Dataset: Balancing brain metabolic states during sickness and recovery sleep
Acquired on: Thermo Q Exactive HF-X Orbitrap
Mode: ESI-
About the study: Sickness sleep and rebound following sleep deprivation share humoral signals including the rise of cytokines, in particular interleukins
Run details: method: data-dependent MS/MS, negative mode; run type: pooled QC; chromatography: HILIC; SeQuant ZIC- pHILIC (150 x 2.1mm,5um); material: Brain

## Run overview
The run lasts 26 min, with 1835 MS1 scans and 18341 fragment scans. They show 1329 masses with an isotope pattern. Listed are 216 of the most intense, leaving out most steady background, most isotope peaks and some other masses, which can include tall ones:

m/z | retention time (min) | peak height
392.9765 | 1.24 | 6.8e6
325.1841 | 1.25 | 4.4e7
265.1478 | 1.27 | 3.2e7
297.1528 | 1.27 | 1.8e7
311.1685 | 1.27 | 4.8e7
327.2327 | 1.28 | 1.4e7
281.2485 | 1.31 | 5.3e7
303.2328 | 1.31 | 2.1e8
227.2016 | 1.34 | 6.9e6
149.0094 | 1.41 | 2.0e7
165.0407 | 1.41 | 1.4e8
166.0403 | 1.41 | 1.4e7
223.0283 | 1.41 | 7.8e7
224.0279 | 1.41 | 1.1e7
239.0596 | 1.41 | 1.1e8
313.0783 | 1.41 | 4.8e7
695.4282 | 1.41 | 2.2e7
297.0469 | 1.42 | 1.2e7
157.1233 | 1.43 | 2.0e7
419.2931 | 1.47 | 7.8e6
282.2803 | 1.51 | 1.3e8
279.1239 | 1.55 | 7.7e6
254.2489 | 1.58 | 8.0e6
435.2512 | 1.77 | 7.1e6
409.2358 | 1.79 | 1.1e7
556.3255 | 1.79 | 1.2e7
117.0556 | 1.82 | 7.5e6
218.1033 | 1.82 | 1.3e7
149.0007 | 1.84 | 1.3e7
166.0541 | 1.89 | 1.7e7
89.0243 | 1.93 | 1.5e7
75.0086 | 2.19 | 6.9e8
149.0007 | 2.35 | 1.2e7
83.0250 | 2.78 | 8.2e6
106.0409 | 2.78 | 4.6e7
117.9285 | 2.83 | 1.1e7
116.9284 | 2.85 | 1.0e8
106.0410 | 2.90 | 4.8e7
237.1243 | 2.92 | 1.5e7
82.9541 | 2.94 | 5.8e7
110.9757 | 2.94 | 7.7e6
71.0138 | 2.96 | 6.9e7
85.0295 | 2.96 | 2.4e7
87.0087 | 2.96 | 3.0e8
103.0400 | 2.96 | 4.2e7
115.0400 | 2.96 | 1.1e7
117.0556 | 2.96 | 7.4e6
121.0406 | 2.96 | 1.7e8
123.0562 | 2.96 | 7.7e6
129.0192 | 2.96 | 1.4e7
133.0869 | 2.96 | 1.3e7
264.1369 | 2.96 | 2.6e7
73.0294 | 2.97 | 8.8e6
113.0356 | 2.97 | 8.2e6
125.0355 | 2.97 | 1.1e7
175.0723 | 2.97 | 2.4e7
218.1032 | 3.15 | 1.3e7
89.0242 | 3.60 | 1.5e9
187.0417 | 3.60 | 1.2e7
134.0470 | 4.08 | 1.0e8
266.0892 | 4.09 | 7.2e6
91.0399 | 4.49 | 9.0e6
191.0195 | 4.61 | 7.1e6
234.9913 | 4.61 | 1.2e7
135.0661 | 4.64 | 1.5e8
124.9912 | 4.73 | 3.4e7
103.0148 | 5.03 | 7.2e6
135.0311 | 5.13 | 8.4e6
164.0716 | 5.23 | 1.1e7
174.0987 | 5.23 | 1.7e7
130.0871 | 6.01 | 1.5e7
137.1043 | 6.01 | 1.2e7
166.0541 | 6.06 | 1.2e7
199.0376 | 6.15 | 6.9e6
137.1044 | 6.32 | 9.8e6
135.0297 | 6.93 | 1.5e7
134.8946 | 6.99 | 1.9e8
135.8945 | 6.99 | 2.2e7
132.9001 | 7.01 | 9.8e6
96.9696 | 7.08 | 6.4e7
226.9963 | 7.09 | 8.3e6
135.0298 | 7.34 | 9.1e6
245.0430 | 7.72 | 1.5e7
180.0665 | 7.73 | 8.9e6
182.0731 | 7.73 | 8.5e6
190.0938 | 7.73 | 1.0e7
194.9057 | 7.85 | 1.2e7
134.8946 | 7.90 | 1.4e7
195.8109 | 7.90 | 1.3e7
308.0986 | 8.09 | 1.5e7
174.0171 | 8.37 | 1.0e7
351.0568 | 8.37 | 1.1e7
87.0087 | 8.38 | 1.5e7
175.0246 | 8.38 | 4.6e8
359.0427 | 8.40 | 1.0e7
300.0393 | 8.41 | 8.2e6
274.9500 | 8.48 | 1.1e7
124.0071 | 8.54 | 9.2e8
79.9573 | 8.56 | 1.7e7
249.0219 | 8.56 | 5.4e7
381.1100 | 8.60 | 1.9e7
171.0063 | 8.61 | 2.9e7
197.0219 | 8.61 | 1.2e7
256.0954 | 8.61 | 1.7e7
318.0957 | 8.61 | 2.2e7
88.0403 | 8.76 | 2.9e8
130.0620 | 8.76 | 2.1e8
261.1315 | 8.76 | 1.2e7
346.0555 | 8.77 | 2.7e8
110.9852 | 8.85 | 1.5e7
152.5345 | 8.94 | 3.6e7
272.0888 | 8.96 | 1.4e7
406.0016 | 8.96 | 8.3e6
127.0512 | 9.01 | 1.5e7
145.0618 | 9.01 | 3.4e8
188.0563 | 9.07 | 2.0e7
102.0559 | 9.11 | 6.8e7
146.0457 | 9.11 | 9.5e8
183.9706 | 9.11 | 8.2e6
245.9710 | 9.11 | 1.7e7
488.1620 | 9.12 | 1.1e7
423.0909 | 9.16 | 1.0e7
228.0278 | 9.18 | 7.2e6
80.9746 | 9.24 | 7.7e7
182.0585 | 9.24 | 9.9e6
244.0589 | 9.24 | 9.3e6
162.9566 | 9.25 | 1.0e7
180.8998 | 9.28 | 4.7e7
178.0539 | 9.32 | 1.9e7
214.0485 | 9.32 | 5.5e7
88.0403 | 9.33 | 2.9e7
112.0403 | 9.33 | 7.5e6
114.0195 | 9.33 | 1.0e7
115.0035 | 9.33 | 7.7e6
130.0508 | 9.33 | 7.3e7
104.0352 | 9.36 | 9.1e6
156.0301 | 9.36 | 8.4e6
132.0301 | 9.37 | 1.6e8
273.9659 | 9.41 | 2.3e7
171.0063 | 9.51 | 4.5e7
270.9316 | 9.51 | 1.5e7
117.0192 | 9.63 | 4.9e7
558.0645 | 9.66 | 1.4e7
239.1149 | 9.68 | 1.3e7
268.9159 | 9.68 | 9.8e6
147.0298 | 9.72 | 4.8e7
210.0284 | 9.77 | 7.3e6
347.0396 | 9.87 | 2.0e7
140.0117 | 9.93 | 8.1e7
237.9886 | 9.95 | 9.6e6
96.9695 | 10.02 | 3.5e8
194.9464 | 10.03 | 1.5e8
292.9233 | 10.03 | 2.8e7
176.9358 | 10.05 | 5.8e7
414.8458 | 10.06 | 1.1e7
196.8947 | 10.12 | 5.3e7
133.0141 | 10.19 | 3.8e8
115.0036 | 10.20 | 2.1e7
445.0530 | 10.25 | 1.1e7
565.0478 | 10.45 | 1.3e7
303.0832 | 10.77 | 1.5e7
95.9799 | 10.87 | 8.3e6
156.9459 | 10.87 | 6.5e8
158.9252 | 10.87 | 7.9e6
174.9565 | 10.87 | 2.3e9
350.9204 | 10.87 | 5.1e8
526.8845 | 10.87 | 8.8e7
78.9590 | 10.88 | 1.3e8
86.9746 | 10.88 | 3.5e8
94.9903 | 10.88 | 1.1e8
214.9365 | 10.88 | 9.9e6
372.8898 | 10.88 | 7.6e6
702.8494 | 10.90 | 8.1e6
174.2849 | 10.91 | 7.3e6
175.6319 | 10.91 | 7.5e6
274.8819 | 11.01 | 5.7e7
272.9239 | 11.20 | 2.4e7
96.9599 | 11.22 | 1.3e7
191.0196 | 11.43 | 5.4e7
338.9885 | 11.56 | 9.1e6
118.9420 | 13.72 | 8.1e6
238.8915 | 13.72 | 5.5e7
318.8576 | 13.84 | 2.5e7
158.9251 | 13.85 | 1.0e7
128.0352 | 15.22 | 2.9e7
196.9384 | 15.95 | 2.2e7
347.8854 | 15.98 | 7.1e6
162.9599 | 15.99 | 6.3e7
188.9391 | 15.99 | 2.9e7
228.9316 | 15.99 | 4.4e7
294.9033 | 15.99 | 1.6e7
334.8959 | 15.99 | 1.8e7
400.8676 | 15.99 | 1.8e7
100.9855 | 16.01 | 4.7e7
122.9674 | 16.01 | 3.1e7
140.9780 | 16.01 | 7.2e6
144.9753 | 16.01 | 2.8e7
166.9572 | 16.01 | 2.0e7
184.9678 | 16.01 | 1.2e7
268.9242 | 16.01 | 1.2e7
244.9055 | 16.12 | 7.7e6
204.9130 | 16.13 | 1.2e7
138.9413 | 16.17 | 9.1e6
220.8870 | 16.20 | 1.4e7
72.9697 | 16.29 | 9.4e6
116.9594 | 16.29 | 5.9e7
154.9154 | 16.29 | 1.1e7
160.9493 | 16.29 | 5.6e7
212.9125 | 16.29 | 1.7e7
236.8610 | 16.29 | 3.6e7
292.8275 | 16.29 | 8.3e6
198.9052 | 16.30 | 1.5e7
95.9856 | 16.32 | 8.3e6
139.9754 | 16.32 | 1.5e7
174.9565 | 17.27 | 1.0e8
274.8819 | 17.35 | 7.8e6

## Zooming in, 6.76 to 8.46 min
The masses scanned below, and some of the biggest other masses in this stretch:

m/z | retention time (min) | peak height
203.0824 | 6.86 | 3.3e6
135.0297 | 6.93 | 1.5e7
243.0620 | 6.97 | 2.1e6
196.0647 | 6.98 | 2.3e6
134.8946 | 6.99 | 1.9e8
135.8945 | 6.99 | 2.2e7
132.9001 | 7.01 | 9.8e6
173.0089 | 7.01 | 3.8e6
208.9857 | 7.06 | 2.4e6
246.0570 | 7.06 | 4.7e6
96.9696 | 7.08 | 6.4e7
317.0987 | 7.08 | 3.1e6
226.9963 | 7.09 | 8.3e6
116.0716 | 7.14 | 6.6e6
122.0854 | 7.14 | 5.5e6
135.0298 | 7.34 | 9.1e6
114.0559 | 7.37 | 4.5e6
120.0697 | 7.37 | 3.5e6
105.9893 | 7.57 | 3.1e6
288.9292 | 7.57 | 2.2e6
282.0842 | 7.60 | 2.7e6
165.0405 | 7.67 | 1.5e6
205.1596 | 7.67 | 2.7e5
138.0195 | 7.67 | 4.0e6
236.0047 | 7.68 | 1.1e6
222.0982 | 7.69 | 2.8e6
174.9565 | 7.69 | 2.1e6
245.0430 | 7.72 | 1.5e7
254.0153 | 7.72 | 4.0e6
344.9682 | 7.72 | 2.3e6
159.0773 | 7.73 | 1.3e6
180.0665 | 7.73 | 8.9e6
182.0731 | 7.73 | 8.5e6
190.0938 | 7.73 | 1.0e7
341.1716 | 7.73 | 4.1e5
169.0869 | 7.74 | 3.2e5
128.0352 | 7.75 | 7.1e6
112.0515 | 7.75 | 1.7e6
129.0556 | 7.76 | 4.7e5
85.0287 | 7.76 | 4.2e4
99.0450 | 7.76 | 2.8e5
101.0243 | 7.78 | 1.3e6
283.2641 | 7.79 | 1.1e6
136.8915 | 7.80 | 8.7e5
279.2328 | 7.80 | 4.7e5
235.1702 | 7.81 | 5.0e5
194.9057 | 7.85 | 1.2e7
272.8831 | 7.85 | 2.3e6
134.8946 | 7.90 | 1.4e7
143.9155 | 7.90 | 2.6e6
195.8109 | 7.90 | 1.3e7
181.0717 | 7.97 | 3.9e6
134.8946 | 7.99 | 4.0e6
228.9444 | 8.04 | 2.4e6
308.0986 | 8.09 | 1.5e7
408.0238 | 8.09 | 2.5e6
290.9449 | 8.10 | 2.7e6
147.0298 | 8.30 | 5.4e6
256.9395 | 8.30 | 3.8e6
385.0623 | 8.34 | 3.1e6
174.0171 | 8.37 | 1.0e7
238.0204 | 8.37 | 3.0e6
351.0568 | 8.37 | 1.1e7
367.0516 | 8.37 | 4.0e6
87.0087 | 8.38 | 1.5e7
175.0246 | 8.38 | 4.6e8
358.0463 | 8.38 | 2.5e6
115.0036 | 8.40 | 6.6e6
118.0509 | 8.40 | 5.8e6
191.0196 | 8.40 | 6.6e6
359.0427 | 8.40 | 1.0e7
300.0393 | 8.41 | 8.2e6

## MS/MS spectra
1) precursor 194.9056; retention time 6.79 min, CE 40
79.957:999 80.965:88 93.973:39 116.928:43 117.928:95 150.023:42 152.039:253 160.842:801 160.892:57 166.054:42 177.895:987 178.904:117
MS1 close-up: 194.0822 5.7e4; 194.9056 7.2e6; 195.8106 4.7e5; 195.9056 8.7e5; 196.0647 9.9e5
Reads as inorganic or metal-containing ion.

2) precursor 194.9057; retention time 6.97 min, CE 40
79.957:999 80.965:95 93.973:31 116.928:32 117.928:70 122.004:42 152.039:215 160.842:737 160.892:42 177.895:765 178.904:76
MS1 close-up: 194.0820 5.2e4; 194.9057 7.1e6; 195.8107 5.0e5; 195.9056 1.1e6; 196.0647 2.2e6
Reads as inorganic or metal-containing ion.

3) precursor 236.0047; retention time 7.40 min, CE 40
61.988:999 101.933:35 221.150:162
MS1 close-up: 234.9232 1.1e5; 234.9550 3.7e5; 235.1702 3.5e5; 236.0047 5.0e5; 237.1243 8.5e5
Best ion formula, uncertain: C6H6NO9-.

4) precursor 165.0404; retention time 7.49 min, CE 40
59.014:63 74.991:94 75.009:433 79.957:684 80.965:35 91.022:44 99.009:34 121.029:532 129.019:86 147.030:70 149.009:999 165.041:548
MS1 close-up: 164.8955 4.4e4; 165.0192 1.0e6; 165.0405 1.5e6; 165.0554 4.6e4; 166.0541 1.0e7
Composition C5H9O6-; not identified further.
Assigned peaks:
- 165.041: C5H9O6- (precursor)
- 149.009: C4H5O6- (CH4 lost)
- 147.030: C5H7O5- (H2O lost)
- 129.019: C5H5O4- (2 H2O lost)
- 75.009: C2H3O3- (C3H6O3 lost)
- 59.014: C2H3O2-

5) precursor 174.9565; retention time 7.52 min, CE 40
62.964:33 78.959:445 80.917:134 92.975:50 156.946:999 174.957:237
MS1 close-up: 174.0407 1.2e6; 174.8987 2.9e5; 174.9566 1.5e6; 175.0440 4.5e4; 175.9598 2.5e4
CH5O6P2-; most likely CH6O6P2 as [M-H]-. No structure assigned.
Candidates for CH6O6P2 [M-H]-, with the chance of each:
- Medronic acid, O=P(O)(O)CP(=O)(O)O 0.50
- [hydroxy(hydroxymethyl)phosphoryl]phosphonic acid, O=P(O)(O)P(=O)(O)CO 0.05
- not listed 0.45
Assigned peaks:
- 174.957: CH5O6P2- (precursor)
- 156.946: CH3O5P2- (H2O lost)
- 92.975: CH2O3P- (H3O3P lost)
- 78.959: O3P- (CH5O3P lost)

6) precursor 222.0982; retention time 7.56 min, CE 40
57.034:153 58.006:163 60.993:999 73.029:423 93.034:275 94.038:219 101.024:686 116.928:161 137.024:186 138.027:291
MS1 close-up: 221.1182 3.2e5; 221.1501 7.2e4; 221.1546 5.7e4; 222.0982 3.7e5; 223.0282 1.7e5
Best ion formula, uncertain: C8H16NO6-.
Assigned peaks:
- 137.024: C7H5O3-
- 101.024: C4H5O3-
- 93.034: C6H5O-
- 73.029: C3H5O2-
- 60.993: CHO3-
- 57.034: C3H5O-

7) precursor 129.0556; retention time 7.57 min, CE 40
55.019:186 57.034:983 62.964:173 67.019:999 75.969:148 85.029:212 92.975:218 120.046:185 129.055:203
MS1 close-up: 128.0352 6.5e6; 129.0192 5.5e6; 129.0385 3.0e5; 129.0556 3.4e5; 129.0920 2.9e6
Composition C6H9O3-; not identified further.
Assigned peaks:
- 129.055: C6H9O3- (precursor)
- 85.029: C4H5O2- (C2H4O lost)
- 67.019: C4H3O- (C2H6O2 lost)
- 57.034: C3H5O- (C3H4O2 lost)
- 55.019: C3H3O- (C3H6O2 lost)

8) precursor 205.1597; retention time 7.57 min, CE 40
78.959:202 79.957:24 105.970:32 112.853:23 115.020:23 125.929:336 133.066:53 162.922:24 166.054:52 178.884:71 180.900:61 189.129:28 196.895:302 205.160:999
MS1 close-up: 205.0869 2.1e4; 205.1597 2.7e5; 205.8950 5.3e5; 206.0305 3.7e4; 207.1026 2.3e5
Best ion formula, uncertain: C14H21O-. The call may need more than this one scan.

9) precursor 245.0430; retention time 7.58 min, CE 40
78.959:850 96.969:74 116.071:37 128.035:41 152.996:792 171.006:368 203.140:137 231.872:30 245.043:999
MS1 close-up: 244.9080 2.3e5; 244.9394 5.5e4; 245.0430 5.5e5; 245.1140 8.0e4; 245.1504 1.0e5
Composition C6H14O8P-; not identified further.
Assigned peaks:
- 245.043: C6H14O8P- (precursor)
- 171.006: C3H8O6P- (C3H6O2 lost)
- 152.996: C3H6O5P- (C3H8O3 lost)
- 96.969: H2O4P-
- 78.959: O3P-

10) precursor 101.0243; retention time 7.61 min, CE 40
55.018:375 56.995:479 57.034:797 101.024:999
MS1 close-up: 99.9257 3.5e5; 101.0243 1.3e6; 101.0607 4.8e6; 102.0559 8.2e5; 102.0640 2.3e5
Composition C4H5O3-; not identified further.
Assigned peaks:
- 101.024: C4H5O3- (precursor)
- 57.034: C3H5O- (CO2 lost)
- 55.018: C3H3O- (CH2O2 lost)

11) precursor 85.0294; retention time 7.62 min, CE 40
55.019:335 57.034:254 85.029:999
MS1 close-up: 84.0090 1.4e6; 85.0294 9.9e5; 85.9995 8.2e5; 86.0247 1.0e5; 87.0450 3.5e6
C4H5O2-; most likely C4H6O2 as [M-H]-. No structure assigned.
Candidates for C4H6O2 [M-H]-, with the chance of each:
- Methacrylic acid, C=C(C)C(=O)O 0.33
- Crotonic acid, CC=CC(=O)O 0.14
- not listed 0.53
Assigned peaks:
- 85.029: C4H5O2- (precursor)
- 57.034: C3H5O- (CO lost)
- 55.019: C3H3O- (CH2O lost)

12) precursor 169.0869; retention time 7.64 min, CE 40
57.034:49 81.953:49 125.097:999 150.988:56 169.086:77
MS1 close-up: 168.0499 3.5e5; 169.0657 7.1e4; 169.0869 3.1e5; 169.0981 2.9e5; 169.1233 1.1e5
C9H13O3-; most likely C9H14O3 as [M-H]-. No structure assigned.
Candidates for C9H14O3 [M-H]-, with the chance of each:
- 1,2,2-trimethyl-4-oxocyclopentane-1-carboxylic acid, CC1(C)CC(=O)CC1(C)C(=O)O 0.06
- CC(=O)C1CC(C(=O)O)C1(C)C 0.06
- 2,2-dimethyl-4-oxocyclohexane-1-carboxylic acid, CC1(C)CC(=O)CCC1C(=O)O 0.03
- not listed 0.85
Assigned peaks:
- 169.086: C9H13O3- (precursor)
- 125.097: C8H13O- (CO2 lost)
- 57.034: C3H5O-

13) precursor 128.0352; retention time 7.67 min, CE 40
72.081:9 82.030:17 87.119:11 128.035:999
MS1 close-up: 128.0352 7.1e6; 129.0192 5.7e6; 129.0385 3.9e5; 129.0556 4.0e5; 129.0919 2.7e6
Composition C5H6NO3-; not identified further.

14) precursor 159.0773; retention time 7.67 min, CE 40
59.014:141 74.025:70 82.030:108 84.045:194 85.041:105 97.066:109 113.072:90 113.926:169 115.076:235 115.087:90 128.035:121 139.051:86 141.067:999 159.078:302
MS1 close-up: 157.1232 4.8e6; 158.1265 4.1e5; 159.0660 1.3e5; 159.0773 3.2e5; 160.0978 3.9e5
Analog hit: Theanine | CCNC(=O)CCC(N)C(=O)O | [M-H]- | delta -14.0157 | -CH2. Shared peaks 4, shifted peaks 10. Likely C6H12N2O3, observed as [M-H]-. The link is tentative.
Assigned peaks:
- 159.078: C6H11N2O3- (precursor)
- 141.067: C6H9N2O2- (H2O lost)
- 128.035: C5H6NO3- (CH5N lost)
- 115.087: C5H11N2O- (CO2 lost)
- 113.072: C5H9N2O- (CH2O2 lost)
- 85.041: C3H5N2O- (C3H6O2 lost)
- 84.045: C4H6NO- (C2H5NO2 lost)
- 82.030: C4H4NO- (C2H7NO2 lost)
- 74.025: C2H4NO2- (C4H7NO lost)

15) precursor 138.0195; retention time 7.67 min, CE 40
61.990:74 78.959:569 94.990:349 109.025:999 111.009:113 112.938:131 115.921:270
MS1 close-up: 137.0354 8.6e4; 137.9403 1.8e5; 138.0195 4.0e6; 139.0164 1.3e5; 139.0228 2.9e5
Precursor loses HCN to 111.009. Low-mass fragments fit 111.009 C5H3O3-.

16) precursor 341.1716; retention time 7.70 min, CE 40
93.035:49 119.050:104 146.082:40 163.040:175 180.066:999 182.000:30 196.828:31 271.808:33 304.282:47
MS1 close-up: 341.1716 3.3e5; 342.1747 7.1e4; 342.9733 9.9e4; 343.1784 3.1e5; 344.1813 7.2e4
Level 4: C16H26N2O6 | [M-H]-.
Assigned peaks:
- 180.066: C9H10NO3-
- 163.040: C9H7O3-
- 119.050: C8H7O-
- 93.035: C6H5O-

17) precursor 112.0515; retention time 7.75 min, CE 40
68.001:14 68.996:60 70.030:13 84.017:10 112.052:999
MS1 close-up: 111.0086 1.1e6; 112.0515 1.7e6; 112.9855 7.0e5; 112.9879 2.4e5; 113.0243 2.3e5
Composition C4H6N3O-; not identified further.

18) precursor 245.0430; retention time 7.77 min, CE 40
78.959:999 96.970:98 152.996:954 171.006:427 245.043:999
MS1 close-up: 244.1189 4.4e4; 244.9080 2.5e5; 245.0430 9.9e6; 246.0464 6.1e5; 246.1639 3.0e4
Composition C6H14O8P-; not identified further.
Assigned peaks:
- 245.043: C6H14O8P- (precursor)
- 171.006: C3H8O6P- (C3H6O2 lost)
- 152.996: C3H6O5P- (C3H8O3 lost)
- 96.970: H2O4P-
- 78.959: O3P-

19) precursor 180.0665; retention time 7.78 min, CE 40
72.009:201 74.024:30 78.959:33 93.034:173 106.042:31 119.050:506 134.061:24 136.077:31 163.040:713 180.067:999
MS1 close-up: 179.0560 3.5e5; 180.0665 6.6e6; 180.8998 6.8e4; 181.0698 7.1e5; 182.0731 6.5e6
[M-H]-, C9H11NO3, c1(O)ccc(CC(N)C(=O)O)cc1, Tyrosine [level 2] Ambiguous: 3-Hydroxyphenylalanine (NC(Cc1cccc(O)c1)C(=O)O) fits too.
Assigned peaks:
- 180.067: C9H10NO3- (precursor)
- 163.040: C9H7O3- (NH3 lost)
- 136.077: C8H10NO- (CO2 lost)
- 134.061: C8H8NO- (CH2O2 lost)
- 119.050: C8H7O- (CH3NO2 lost)
- 93.034: C6H5O- (C3H5NO2 lost)
- 74.024: C2H4NO2-
- 72.009: C2H2NO2-

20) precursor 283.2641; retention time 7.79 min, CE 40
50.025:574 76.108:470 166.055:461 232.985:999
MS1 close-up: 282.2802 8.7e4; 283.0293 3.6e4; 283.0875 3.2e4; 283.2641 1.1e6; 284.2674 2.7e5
Composition C18H35O2-; not identified further. Some main peaks are unassigned, so the spectrum may be mixed.

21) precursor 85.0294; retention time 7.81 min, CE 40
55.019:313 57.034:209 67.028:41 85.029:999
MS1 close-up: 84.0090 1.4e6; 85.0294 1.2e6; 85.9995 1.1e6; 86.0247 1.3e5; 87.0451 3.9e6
C4H5O2-; most likely C4H6O2 as [M-H]-. No structure assigned.
Candidates for C4H6O2 [M-H]-, with the chance of each:
- Methacrylic acid, C=C(C)C(=O)O 0.25
- Cyclopropane carboxylic acid, O=C(O)C1CC1 0.06
- 3-methyl-2H-oxet-4-ol, CC1=C(O)OC1 0.05
- not listed 0.64
Assigned peaks:
- 85.029: C4H5O2- (precursor)
- 57.034: C3H5O- (CO lost)
- 55.019: C3H3O- (CH2O lost)

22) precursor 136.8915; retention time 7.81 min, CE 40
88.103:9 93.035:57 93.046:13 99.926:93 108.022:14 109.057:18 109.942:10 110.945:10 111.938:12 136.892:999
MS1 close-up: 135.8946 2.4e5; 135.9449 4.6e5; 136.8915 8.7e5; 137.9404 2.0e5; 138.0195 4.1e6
Not annotated.

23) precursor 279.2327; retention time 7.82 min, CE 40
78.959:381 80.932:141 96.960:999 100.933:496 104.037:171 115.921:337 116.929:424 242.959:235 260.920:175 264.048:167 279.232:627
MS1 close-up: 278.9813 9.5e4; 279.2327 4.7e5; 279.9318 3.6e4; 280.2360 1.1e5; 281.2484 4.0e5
Best ion formula, uncertain: C18H31O2-. Some main peaks are unassigned, so the spectrum may be mixed.

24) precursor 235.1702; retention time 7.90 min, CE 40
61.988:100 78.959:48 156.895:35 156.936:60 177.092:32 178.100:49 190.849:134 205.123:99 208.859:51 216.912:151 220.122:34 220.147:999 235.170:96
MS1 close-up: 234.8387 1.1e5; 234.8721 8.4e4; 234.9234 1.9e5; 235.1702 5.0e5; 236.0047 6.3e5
Ranked ion formulas (unconfirmed): C15H23O2-, score 0.81.

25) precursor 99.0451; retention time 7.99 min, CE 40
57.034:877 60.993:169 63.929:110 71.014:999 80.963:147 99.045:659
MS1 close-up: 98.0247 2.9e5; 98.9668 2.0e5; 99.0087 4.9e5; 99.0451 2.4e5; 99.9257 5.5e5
C5H7O2-; most likely C5H8O2 as [M-H]-. No structure assigned.
Candidates for C5H8O2 [M-H]-, with the chance of each:
- penta-1,4-diene-2,4-diol, C=C(O)CC(=C)O 0.25
- Cyclobutanecarboxylic acid, O=C(O)C1CCC1 0.14
- Allyl acetate, C=CCOC(C)=O 0.03
- not listed 0.58
Assigned peaks:
- 99.045: C5H7O2- (precursor)
- 71.014: C3H3O2- (C2H4 lost)
- 57.034: C3H5O- (C2H2O lost)

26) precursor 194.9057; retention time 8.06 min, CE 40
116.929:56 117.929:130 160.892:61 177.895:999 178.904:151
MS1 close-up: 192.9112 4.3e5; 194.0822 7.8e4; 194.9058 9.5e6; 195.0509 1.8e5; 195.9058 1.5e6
Reads as inorganic or metal-containing ion.

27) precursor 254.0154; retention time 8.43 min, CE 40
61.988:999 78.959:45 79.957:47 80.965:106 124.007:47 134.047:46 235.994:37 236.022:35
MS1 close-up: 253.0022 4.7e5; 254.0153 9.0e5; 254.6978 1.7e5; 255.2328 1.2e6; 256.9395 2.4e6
Ranked ion formulas (unconfirmed): C7H12NO5S2-, score 0.36.

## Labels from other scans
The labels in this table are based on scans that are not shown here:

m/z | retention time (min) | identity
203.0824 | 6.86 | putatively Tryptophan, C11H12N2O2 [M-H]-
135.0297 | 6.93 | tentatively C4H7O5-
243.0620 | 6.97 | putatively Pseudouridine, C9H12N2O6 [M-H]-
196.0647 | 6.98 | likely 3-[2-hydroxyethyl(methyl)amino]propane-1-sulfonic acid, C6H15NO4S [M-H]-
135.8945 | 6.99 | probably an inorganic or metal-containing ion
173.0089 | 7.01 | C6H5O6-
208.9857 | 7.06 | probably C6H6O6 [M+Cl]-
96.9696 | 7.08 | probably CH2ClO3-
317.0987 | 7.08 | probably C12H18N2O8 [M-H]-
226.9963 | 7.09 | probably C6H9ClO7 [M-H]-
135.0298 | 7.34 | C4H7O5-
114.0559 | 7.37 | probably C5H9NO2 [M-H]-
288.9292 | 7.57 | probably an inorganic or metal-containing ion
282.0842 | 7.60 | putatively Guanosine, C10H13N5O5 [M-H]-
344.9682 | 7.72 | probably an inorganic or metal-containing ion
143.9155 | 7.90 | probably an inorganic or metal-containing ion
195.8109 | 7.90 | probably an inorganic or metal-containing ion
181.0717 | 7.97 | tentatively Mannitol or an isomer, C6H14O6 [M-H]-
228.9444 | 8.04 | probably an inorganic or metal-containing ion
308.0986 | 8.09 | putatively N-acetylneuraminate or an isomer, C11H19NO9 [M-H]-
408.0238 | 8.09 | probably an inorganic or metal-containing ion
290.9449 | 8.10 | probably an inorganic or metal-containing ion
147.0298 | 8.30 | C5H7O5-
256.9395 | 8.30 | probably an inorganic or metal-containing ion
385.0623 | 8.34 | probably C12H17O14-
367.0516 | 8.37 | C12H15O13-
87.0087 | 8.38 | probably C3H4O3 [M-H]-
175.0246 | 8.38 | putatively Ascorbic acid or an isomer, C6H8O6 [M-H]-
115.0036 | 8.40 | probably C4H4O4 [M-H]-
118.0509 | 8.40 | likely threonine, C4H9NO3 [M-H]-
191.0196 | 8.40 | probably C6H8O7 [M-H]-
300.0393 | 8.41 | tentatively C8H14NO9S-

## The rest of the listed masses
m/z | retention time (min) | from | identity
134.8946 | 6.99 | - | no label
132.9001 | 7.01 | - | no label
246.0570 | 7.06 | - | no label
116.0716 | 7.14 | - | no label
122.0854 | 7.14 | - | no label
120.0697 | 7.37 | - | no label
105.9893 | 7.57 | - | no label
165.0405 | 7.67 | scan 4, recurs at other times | C5H9O6- (perhaps background, or a peak's tail)
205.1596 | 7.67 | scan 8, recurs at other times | tentatively C14H21O- (perhaps background, or a peak's tail)
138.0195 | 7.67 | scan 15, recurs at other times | no label (perhaps background, or a peak's tail)
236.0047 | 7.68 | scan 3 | tentatively C6H6NO9-
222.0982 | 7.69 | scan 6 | tentatively C8H16NO6-
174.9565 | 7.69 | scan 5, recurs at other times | probably CH6O6P2 [M-H]- (perhaps background, or a peak's tail)
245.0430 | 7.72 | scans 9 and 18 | C6H14O8P-
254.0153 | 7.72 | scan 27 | no label
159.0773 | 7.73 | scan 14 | probably C6H12N2O3 [M-H]-
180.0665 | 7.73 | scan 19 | putatively Tyrosine or an isomer, C9H11NO3 [M-H]-
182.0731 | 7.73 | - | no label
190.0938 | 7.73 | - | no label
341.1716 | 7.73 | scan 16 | probably C16H26N2O6 [M-H]-
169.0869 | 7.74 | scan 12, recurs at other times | probably C9H14O3 [M-H]- (perhaps background, or a peak's tail)
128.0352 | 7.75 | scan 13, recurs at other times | probably C5H6NO3- (perhaps background, or a peak's tail)
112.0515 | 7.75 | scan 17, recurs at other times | probably C4H6N3O- (perhaps background, or a peak's tail)
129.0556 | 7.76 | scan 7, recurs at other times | C6H9O3- (perhaps background, or a peak's tail)
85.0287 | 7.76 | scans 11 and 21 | probably C4H6O2 [M-H]-
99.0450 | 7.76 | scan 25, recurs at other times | probably C5H8O2 [M-H]- (perhaps background, or a peak's tail)
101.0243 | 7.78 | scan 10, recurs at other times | C4H5O3- (perhaps background, or a peak's tail)
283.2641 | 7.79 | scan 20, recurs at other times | probably C18H35O2- (the spectrum may be mixed) (perhaps background, or a peak's tail)
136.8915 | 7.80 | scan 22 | no label
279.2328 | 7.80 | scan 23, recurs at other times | tentatively C18H31O2- (the spectrum may be mixed) (perhaps background, or a peak's tail)
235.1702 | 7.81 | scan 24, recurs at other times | no label (perhaps background, or a peak's tail)
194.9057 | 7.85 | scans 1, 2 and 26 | probably an inorganic or metal-containing ion
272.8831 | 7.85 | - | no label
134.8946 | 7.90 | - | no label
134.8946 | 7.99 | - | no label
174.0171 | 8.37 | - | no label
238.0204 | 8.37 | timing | probably [M+NO3]- of the molecule that gives 175.0246 (putatively Ascorbic acid or an isomer)
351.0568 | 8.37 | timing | probably [2M-H]- of the molecule that gives 175.0246 (putatively Ascorbic acid or an isomer)
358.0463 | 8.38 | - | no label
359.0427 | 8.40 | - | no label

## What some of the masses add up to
- At 8.38 min, 3 masses probably come from one molecule, putatively Ascorbic acid or an isomer (C6H8O6): 175.0246 [M-H]-, 238.0204 [M+NO3]- and 351.0568 [2M-H]-.